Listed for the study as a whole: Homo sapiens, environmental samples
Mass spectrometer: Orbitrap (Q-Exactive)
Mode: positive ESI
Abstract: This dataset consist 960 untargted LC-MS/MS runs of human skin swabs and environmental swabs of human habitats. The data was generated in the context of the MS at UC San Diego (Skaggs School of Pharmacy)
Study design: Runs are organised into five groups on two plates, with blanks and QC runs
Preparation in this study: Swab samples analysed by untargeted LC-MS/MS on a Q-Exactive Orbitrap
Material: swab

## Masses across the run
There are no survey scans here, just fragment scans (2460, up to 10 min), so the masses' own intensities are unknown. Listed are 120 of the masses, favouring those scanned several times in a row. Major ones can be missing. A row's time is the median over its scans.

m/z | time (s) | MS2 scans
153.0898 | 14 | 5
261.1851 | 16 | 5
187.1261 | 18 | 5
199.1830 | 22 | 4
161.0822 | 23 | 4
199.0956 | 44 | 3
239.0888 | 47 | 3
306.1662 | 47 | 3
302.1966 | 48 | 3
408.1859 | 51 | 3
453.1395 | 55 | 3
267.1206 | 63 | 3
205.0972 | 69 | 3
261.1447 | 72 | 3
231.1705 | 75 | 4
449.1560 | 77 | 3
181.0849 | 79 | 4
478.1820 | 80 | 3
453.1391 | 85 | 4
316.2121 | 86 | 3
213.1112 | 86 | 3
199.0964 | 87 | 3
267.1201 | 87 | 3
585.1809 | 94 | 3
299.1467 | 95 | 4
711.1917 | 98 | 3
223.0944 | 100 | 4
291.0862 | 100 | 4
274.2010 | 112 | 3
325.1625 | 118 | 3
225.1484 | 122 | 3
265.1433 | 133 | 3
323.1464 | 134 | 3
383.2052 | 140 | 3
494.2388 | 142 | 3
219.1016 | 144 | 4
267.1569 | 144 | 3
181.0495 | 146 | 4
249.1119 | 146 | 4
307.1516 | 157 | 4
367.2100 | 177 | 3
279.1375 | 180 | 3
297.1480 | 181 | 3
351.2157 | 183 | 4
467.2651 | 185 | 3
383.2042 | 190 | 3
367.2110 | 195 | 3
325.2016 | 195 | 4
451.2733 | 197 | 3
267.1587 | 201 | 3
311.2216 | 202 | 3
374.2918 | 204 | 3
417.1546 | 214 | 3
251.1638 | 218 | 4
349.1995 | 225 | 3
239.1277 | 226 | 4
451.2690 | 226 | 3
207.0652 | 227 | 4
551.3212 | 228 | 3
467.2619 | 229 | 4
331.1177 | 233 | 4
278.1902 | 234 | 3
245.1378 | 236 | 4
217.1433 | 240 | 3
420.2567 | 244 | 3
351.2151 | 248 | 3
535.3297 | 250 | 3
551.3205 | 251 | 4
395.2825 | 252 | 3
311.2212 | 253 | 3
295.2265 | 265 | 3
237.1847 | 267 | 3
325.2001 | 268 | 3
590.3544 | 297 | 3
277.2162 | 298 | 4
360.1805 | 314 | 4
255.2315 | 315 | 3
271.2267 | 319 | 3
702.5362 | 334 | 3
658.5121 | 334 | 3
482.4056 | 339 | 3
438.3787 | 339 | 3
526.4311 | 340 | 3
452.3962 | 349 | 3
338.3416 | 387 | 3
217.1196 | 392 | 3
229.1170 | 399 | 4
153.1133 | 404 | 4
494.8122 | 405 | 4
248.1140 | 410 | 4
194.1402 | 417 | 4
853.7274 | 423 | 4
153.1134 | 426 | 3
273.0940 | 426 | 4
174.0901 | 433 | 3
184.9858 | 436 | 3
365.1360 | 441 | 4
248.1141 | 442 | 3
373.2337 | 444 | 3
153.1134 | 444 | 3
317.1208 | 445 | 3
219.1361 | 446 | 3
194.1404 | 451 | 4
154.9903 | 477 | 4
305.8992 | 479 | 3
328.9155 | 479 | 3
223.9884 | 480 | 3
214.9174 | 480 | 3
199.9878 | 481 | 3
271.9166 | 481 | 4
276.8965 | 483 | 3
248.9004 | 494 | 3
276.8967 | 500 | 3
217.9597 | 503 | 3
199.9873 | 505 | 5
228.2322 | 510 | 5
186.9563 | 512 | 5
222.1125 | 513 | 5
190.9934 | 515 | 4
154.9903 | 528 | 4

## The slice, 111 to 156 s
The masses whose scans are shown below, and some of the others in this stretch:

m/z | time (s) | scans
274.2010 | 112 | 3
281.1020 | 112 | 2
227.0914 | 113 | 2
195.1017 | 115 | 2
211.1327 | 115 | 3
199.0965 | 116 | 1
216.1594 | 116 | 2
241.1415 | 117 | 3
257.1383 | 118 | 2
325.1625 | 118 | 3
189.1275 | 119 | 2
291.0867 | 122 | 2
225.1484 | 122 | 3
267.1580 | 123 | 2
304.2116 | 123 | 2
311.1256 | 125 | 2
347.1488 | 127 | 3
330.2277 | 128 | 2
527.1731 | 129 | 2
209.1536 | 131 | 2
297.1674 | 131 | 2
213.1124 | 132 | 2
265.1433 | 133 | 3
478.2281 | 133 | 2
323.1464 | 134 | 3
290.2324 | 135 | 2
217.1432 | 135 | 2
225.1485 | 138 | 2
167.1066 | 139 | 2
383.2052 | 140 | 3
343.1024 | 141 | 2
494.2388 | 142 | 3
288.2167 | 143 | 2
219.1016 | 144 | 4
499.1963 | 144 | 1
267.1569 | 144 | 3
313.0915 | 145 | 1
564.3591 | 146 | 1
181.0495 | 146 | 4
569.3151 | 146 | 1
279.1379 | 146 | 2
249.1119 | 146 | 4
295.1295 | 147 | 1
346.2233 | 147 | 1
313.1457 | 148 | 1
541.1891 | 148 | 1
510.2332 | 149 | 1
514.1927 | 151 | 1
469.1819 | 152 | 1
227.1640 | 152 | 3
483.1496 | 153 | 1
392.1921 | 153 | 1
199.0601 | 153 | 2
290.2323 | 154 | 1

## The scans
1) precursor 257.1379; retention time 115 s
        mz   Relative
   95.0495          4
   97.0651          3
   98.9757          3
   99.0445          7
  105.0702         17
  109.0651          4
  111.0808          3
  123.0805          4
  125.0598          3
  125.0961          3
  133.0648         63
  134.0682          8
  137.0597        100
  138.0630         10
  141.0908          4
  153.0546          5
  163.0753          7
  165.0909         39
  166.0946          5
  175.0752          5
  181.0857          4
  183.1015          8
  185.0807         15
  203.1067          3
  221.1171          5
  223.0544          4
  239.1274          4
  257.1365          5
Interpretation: C13H21O5+; most likely C13H20O5 as [M+H]+. No structure assigned. Confidence 0.97.
Candidates for C13H20O5 [M+H]+, with the chance of each:
- 2-[4-(3-Hydroxypropyl)-2-methoxyphenoxy]-1,3-propanediol, COc1cc(CCCO)ccc1OC(CO)CO: 18%
- other: 82%
Annotated peaks:
- m/z 95.0495 C6H7O+ loss of C7H14O4
- m/z 99.0445 C5H7O2+ loss of C8H14O3
- m/z 105.0702 C8H9+ loss of C5H12O5
- m/z 133.0648 C9H9O+
- m/z 137.0597 C8H9O2+ loss of C5H12O3
- m/z 153.0546 C8H9O3+ loss of C5H12O2
- m/z 163.0753 C10H11O2+
- m/z 165.0909 C10H13O2+ loss of C3H8O3
- m/z 175.0752 C11H11O2+
- m/z 181.0857 C10H13O3+ loss of C3H8O2
- m/z 183.1015 C10H15O3+ loss of C3H6O2
- m/z 185.0807 C9H13O4+ loss of C4H8O
- m/z 221.1171 C13H17O3+ loss of 2 H2O
- m/z 239.1274 C13H19O4+ loss of H2O
- m/z 257.1365 C13H21O5+ (precursor)

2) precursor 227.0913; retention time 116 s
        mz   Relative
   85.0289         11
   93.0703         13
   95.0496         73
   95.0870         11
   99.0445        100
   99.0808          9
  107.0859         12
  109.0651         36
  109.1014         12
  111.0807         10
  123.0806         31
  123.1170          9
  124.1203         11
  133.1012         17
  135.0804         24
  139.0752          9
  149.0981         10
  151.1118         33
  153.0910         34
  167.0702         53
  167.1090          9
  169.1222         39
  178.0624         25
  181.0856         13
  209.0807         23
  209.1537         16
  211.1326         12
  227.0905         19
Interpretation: Ion formula C11H15O5+; adduct and structure open. Confidence 0.99.
Annotated peaks:
- m/z 85.0289 C4H5O2+ loss of C7H10O3
- m/z 93.0703 C7H9+ loss of C4H6O5
- m/z 95.0496 C6H7O+ loss of C5H8O4
- m/z 99.0445 C5H7O2+ loss of C6H8O3
- m/z 99.0808 C6H11O+ loss of C5H4O4
- m/z 107.0859 C8H11+ loss of C3H4O5
- m/z 109.0651 C7H9O+ loss of C4H6O4
- m/z 109.1014 C8H13+ loss of C3H2O5
- m/z 111.0807 C7H11O+ loss of C4H4O4
- m/z 139.0752 C8H11O2+ loss of C3H4O3
- m/z 153.0910 C9H13O2+ loss of C2H2O3
- m/z 167.0702 C9H11O3+ loss of C2H4O2
- m/z 178.0624 C10H10O3+•
- m/z 181.0856 C10H13O3+ loss of CH2O2
- m/z 209.0807 C11H13O4+ loss of H2O
- m/z 227.0905 C11H15O5+ (precursor)

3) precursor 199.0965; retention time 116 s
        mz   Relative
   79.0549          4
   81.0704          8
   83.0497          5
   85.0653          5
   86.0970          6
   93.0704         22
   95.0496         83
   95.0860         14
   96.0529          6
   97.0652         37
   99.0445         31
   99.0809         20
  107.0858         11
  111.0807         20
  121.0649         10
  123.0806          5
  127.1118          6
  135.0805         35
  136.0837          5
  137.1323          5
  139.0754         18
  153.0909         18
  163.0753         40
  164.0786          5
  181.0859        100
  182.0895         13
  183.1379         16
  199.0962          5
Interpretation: C10H15O4+; most likely C10H14O4 as [M+H]+. No structure assigned. Confidence 0.97.
Candidates for C10H14O4 [M+H]+, with the chance of each:
- 1-(2-methyl-5-oxooxolan-2-yl)pentane-1,4-dione, CC(=O)CCC(=O)C1(C)CCC(=O)O1: 10%
- 1,2-Dihydroxymint lactone, CC1=C2CCC(C)(O)C(O)C2OC1=O: 3%
- other: 87%
Annotated peaks:
- m/z 79.0549 C6H7+ loss of C4H8O4
- m/z 81.0704 C6H9+ loss of C4H6O4
- m/z 83.0497 C5H7O+ loss of C5H8O3
- m/z 85.0653 C5H9O+ loss of C5H6O3
- m/z 93.0704 C7H9+ loss of C3H6O4
- m/z 95.0496 C6H7O+ loss of C4H8O3
- m/z 95.0860 C7H11+ loss of C3H4O4
- m/z 97.0652 C6H9O+ loss of C4H6O3
- m/z 99.0445 C5H7O2+ loss of C5H8O2
- m/z 99.0809 C6H11O+ loss of C4H4O3
- m/z 107.0858 C8H11+ loss of C2H4O4
- m/z 111.0807 C7H11O+ loss of C3H4O3
- m/z 121.0649 C8H9O+ loss of C2H6O3
- m/z 127.1118 C8H15O+ loss of C2O3
- m/z 139.0754 C8H11O2+ loss of C2H4O2
- m/z 153.0909 C9H13O2+ loss of CH2O2
- m/z 163.0753 C10H11O2+ loss of 2 H2O
- m/z 181.0859 C10H13O3+ loss of H2O
- m/z 199.0962 C10H15O4+ (precursor)

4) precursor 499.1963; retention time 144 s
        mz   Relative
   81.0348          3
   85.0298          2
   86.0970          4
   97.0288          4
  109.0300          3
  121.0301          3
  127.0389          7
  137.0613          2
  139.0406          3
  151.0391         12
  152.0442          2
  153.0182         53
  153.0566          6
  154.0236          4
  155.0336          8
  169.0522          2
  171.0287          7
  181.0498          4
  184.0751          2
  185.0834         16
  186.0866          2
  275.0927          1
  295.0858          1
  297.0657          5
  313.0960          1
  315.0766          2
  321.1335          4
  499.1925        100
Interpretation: Ion formula probably C25H32NaO9+. A better scan would help confirm this. Confidence 0.74.
Annotated peaks:
- m/z 97.0288 C5H5O2+
- m/z 127.0389 C6H7O3+
- m/z 151.0391 C8H7O3+
- m/z 153.0182 C7H5O4+
- m/z 155.0336 C7H7O4+
- m/z 171.0287 C7H7O5+
- m/z 181.0498 C9H9O4+
- m/z 321.1335 C17H21O6+ loss of C8H11NaO3
- m/z 499.1925 C25H32NaO9+ (precursor)

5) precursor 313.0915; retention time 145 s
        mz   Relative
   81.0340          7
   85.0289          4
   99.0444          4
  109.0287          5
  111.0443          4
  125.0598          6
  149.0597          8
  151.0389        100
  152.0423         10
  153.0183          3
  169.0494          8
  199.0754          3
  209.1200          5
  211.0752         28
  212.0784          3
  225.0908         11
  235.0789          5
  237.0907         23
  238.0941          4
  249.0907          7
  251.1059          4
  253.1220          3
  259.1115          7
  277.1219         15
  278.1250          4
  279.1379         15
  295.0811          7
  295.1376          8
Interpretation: Ion formula probably C14H17O8+. Confidence 0.88.
Annotated peaks:
- m/z 81.0340 C5H5O+
- m/z 109.0287 C6H5O2+
- m/z 125.0598 C7H9O2+ loss of C7H8O6
- m/z 149.0597 C9H9O2+ loss of C5H8O6
- m/z 151.0389 C8H7O3+ loss of C6H10O5
- m/z 169.0494 C8H9O4+ loss of C6H8O4
- m/z 295.0811 C14H15O7+ loss of H2O

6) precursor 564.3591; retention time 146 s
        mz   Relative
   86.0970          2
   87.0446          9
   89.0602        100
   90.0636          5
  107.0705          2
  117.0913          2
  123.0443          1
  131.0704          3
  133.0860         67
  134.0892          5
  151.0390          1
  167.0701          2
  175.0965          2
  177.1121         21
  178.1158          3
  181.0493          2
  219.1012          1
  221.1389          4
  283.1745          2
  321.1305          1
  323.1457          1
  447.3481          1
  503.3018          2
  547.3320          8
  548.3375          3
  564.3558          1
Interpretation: C24H50O13, seen as [M+NH4]+. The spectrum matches dodecaethylene glycol, OCCOCCOCCOCCOCCOCCOCCOCCOCCOCCOCCOCCO (MSI level 2).
Annotated peaks:
- m/z 87.0446 C4H7O2+
- m/z 89.0602 C4H9O2+
- m/z 117.0913 C6H13O2+
- m/z 131.0704 C6H11O3+
- m/z 133.0860 C6H13O3+
- m/z 175.0965 C8H15O4+
- m/z 177.1121 C8H17O4+
- m/z 221.1389 C10H21O5+
- m/z 547.3320 C24H51O13+ loss of NH3
- m/z 564.3558 C24H54NO13+ (precursor)

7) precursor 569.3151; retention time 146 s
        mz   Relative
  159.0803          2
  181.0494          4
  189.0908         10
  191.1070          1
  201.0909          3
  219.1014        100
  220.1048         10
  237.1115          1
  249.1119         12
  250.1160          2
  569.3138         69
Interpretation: Elutes with scan 6, and together they fit one molecule, C24H50O13, as [M+NH4]+ there and [M+Na]+ here. Likely dodecaethylene glycol, OCCOCCOCCOCCOCCOCCOCCOCCOCCOCCOCCOCCO (C24H50O13, [M+Na]+). This ion alone may not settle the call. Confidence 0.75.
Annotated peaks:
- m/z 189.0908 C12H13O2+
- m/z 219.1014 C13H15O3+
- m/z 249.1119 C14H17O4+
- m/z 569.3138 C24H50NaO13+ (precursor)

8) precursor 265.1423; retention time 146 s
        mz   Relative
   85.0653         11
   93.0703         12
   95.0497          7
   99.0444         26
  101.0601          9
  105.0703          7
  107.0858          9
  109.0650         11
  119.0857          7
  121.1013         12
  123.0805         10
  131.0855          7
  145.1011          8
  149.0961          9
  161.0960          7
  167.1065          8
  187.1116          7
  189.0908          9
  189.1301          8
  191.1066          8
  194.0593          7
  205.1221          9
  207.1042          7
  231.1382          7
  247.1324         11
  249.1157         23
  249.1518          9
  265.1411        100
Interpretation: Losses from the precursor: H2O to 247.1324, C2H4O2 to 205.1221, C6H10O4 to 119.0857. By mass alone: 149.0961 C10H13O+, 145.1011 C11H13+, 131.0855 C10H11+, 119.0857 C9H11+, 109.0650 C7H9O+, 107.0858 C8H11+, 105.0703 C8H9+, 101.0601 C5H9O2+, 99.0444 C5H7O2+, 95.0497 C6H7O+, 93.0703 C7H9+, 85.0653 C5H9O+.

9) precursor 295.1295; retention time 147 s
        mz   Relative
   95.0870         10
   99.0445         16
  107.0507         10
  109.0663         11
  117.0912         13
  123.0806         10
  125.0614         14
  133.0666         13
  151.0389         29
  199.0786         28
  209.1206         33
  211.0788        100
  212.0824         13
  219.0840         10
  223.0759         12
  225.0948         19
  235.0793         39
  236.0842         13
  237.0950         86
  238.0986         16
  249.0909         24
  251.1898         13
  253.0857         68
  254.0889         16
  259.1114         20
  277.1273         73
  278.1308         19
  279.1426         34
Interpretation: By mass alone: 117.0912 C6H13O2+, 99.0445 C5H7O2+.

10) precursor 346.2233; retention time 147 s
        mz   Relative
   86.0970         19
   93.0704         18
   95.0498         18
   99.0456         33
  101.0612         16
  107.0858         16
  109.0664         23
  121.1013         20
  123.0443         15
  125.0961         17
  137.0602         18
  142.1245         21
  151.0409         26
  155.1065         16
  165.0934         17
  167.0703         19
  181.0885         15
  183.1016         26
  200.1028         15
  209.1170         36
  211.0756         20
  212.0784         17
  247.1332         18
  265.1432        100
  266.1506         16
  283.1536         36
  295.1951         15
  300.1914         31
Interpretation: Ion formula probably C17H32NO6+. A better scan would help confirm this. Confidence 0.63.
Annotated peaks:
- m/z 86.0970 C5H12N+
- m/z 93.0704 C7H9+
- m/z 95.0498 C6H7O+
- m/z 107.0858 C8H11+
- m/z 123.0443 C7H7O2+
- m/z 137.0602 C8H9O2+
- m/z 155.1065 C9H15O2+ loss of C8H17NO4
- m/z 167.0703 C9H11O3+
- m/z 181.0885 C13H11N+•
- m/z 183.1016 C10H15O3+ loss of C7H17NO3
- m/z 247.1332 C15H19O3+
- m/z 265.1432 C15H21O4+
- m/z 266.1506 C15H22O4+•
- m/z 283.1536 C15H23O5+

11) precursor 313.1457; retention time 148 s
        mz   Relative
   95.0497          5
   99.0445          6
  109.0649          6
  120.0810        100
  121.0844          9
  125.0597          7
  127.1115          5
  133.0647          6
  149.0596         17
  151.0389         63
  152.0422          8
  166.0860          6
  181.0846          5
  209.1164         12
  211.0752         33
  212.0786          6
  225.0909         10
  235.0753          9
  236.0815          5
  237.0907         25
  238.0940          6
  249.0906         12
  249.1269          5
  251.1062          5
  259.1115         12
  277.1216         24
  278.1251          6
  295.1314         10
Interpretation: By mass alone: 125.0597 C7H9O2+, 120.0810 C8H10N+, 109.0649 C7H9O+, 99.0445 C5H7O2+. Commonly read as 120.0810 (phenylalanine immonium), though other structures fit.

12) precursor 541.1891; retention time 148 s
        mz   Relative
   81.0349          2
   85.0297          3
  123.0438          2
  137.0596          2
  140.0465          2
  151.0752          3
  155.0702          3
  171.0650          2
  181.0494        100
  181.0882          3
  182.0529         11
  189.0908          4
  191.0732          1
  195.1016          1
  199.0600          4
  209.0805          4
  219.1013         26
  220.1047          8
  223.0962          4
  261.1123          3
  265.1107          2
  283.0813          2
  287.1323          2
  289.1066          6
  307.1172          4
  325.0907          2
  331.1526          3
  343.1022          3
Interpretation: C23H34NaO13+; most likely C23H34O13 as [M+Na]+. No structure assigned. A better scan would help confirm this. Confidence 0.86.
Annotated peaks:
- m/z 181.0494 C9H9O4+
- m/z 189.0908 C12H13O2+
- m/z 199.0600 C9H11O5+
- m/z 209.0805 C11H13O4+
- m/z 219.1013 C13H15O3+
- m/z 289.1066 C16H17O5+

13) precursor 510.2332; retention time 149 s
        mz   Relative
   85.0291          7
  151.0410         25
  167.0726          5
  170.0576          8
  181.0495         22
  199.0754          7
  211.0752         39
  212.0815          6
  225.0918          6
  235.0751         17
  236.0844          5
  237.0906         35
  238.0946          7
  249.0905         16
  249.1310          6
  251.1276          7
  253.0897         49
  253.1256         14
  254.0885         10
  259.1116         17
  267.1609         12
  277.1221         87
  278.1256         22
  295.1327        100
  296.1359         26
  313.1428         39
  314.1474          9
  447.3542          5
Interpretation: Ion formula C25H36NO10+; adduct and structure open. Confidence 1.00.
Annotated peaks:
- m/z 85.0291 C4H5O2+
- m/z 181.0495 C9H9O4+
- m/z 199.0754 C13H11O2+
- m/z 211.0752 C14H11O2+
- m/z 225.0918 C15H13O2+
- m/z 235.0751 C16H11O2+
- m/z 237.0906 C16H13O2+
- m/z 249.0905 C17H13O2+
- m/z 251.1276 C14H19O4+
- m/z 253.0897 C19H11N+•
- m/z 259.1116 C19H15O+
- m/z 267.1609 C18H21NO+•
- m/z 277.1221 C19H17O2+
- m/z 313.1428 C19H21O4+ loss of C6H15NO6

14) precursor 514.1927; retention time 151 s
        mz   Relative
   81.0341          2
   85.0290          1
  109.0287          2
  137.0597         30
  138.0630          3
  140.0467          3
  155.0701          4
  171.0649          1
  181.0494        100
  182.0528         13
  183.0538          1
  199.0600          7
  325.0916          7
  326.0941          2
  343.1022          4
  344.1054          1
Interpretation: [M+NH4]+ of C23H28O12; a weak lead is COc1cc(CO)ccc1OC1OC(COC(=O)c2cc(OC)c(O)c(OC)c2)C(O)C(O)C1O or something close to it. Confidence 0.58. Likely class: Tannins.
Annotated peaks:
- m/z 137.0597 C8H9O2+
- m/z 155.0701 C8H11O3+
- m/z 181.0494 C9H9O4+
- m/z 199.0600 C9H11O5+
- m/z 325.0916 C15H17O8+ loss of C8H15NO4
- m/z 343.1022 C15H19O9+ loss of C8H13NO3

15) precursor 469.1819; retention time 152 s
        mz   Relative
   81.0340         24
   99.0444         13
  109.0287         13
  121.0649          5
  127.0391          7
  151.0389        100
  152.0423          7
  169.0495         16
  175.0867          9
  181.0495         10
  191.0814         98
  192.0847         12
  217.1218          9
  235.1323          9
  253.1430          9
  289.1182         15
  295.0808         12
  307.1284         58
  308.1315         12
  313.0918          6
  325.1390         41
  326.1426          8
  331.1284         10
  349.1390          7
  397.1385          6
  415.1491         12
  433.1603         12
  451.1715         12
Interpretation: Losses from the precursor: H2O to 451.1715, 2 H2O to 433.1603, C6H10O5 to 307.1284, C6H12O6 to 289.1182. Candidate ion formulas, none certain: C21H29N2O10+ 0.84. The first would be C21H28N2O10 as [M+H]+. Assuming C21H29N2O10+: fragment formulas: 451.1715 C21H27N2O9+, 433.1603 C21H25N2O8+, 415.1491 C21H23N2O7+, 397.1385 C21H21N2O6+, 349.1390 C17H21N2O6+, 331.1284 C17H19N2O5+, 325.1390 C15H21N2O6+, 313.0918 C14H17O8+, 307.1284 C15H19N2O5+, 295.0808 C14H15O7+, 289.1182 C15H17N2O4+, 253.1430 C14H21O4+, 235.1323 C14H19O3+, 217.1218 C14H17O2+, 191.0814 C10H11N2O2+, 181.0495 C9H9O4+, 175.0867 C10H11N2O+, 169.0495 C8H9O4+, 151.0389 C8H7O3+, 127.0391 C6H7O3+, 121.0649 C8H9O+, 109.0287 C6H5O2+, 99.0444 C5H7O2+, 81.0340 C5H5O+.

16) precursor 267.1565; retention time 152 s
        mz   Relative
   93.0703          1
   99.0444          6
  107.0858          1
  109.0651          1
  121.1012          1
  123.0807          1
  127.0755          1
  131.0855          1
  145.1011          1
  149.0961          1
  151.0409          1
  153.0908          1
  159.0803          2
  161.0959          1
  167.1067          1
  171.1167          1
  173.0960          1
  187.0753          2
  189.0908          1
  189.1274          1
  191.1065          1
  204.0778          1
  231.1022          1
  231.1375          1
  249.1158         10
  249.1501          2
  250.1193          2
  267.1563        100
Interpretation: Ion formula C13H24NaO4+; adduct and structure open. This ion alone may not settle the call.

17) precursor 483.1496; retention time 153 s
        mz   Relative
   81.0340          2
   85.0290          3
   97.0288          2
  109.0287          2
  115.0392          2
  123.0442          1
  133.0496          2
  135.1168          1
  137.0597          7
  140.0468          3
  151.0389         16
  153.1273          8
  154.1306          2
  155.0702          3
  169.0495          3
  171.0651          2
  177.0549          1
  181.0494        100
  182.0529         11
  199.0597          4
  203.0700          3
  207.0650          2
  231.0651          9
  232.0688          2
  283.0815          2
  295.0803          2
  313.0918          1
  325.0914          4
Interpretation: C22H27O12+; most likely C22H26O12 as [M+H]+. No structure assigned. Confidence 1.00.
Candidates for C22H26O12 [M+H]+, with the chance of each:
- COc1cc(OC2OC(COC(=O)c3cc(OC)c(O)c(OC)c3)C(O)C(O)C2O)ccc1O: 13%
- 4-Hydroxy-2-methoxyphenol 1-O-(6-O-syringoyl)glucoside, COc1cc(O)ccc1OC1OC(COC(=O)c2cc(OC)c(O)c(OC)c2)C(O)C(O)C1O: 7%
- other: 80%
Annotated peaks:
- m/z 137.0597 C8H9O2+
- m/z 151.0389 C8H7O3+
- m/z 153.1273 C10H17O+
- m/z 181.0494 C9H9O4+
- m/z 231.0651 C13H11O4+

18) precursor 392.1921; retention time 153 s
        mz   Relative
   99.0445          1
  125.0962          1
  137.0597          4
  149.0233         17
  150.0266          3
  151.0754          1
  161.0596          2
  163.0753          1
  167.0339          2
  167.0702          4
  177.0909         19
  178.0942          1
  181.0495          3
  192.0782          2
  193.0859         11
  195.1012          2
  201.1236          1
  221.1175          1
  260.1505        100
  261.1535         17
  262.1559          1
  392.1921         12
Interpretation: Reads as magnesium adduct ion (MgC16H33N2O5Cl+). Confidence 0.54.

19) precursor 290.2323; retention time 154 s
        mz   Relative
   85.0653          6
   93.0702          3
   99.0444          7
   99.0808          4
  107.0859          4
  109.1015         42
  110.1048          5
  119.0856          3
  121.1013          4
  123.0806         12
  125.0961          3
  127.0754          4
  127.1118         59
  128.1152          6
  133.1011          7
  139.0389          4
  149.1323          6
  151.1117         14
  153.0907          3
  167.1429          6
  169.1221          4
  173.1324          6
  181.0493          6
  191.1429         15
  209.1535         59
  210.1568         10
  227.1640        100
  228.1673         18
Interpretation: C15H32NO4+; most likely C15H28O4 as [M+NH4]+. No structure assigned. Confidence 0.86.
Annotated peaks:
- m/z 85.0653 C5H9O+
- m/z 99.0444 C5H7O2+
- m/z 99.0808 C6H11O+ loss of C9H21NO3
- m/z 109.1015 C8H13+
- m/z 127.0754 C7H11O2+
- m/z 127.1118 C8H15O+ loss of C7H17NO3
- m/z 133.1011 C10H13+
- m/z 149.1323 C11H17+
- m/z 151.1117 C10H15O+
- m/z 173.1324 C13H17+
- m/z 191.1429 C13H19O+
- m/z 209.1535 C13H21O2+
- m/z 227.1640 C13H23O3+

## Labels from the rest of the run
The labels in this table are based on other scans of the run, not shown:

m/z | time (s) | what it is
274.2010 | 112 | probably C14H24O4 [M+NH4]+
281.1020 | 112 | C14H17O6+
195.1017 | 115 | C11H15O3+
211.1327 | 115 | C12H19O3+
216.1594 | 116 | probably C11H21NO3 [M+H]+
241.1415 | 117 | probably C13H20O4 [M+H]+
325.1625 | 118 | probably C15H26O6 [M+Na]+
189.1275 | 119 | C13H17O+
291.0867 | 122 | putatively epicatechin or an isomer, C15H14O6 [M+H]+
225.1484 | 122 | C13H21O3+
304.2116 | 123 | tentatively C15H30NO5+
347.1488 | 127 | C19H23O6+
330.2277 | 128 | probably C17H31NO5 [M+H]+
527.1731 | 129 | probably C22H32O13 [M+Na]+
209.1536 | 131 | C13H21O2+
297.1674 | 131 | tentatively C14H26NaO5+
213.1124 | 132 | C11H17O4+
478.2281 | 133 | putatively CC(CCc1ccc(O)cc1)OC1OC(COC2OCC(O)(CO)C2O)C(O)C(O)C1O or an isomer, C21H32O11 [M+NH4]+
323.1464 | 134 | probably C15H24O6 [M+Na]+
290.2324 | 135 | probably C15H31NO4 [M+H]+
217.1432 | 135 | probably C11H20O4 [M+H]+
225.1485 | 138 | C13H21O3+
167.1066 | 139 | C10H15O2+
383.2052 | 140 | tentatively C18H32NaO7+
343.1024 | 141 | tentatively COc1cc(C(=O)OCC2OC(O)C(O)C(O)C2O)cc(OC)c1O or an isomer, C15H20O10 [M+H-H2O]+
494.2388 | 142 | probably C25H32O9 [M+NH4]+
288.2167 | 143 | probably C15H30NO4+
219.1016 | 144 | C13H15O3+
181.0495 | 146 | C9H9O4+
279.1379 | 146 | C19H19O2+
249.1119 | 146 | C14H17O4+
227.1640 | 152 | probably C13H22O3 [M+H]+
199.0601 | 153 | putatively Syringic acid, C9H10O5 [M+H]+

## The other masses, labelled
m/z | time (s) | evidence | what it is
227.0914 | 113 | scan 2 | C11H15O5+
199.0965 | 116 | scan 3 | probably C10H14O4 [M+H]+
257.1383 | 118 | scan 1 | probably C13H20O5 [M+H]+
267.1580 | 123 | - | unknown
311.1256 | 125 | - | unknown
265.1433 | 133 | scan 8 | unknown
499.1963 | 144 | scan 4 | tentatively C25H32NaO9+
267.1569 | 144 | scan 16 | probably C13H24NaO4+
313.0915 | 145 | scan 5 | tentatively C14H17O8+
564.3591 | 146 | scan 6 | putatively dodecaethylene glycol, C24H50O13 [M+NH4]+, usually a lab contaminant
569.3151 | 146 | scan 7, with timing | probably [M+Na]+ of the molecule that gives 564.3591 (putatively dodecaethylene glycol), usually a lab contaminant
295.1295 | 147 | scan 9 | unknown
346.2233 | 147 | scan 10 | tentatively C17H32NO6+
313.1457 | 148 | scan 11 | unknown
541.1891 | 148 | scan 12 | probably C23H34O13 [M+Na]+
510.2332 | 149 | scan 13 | C25H36NO10+
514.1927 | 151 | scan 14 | tentatively COc1cc(CO)ccc1OC1OC(COC(=O)c2cc(OC)c(O)c(OC)c2)C(O)C(O)C1O or an isomer, C23H28O12 [M+NH4]+
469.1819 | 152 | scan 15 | unknown
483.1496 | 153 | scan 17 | probably C22H26O12 [M+H]+
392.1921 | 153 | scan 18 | probably a magnesium adduct ion
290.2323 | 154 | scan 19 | probably C15H28O4 [M+NH4]+

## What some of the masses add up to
- At 146 s, 2 masses probably come from one molecule, putatively dodecaethylene glycol (C24H50O13), usually a lab contaminant: 564.3591 [M+NH4]+ and 569.3151 [M+Na]+.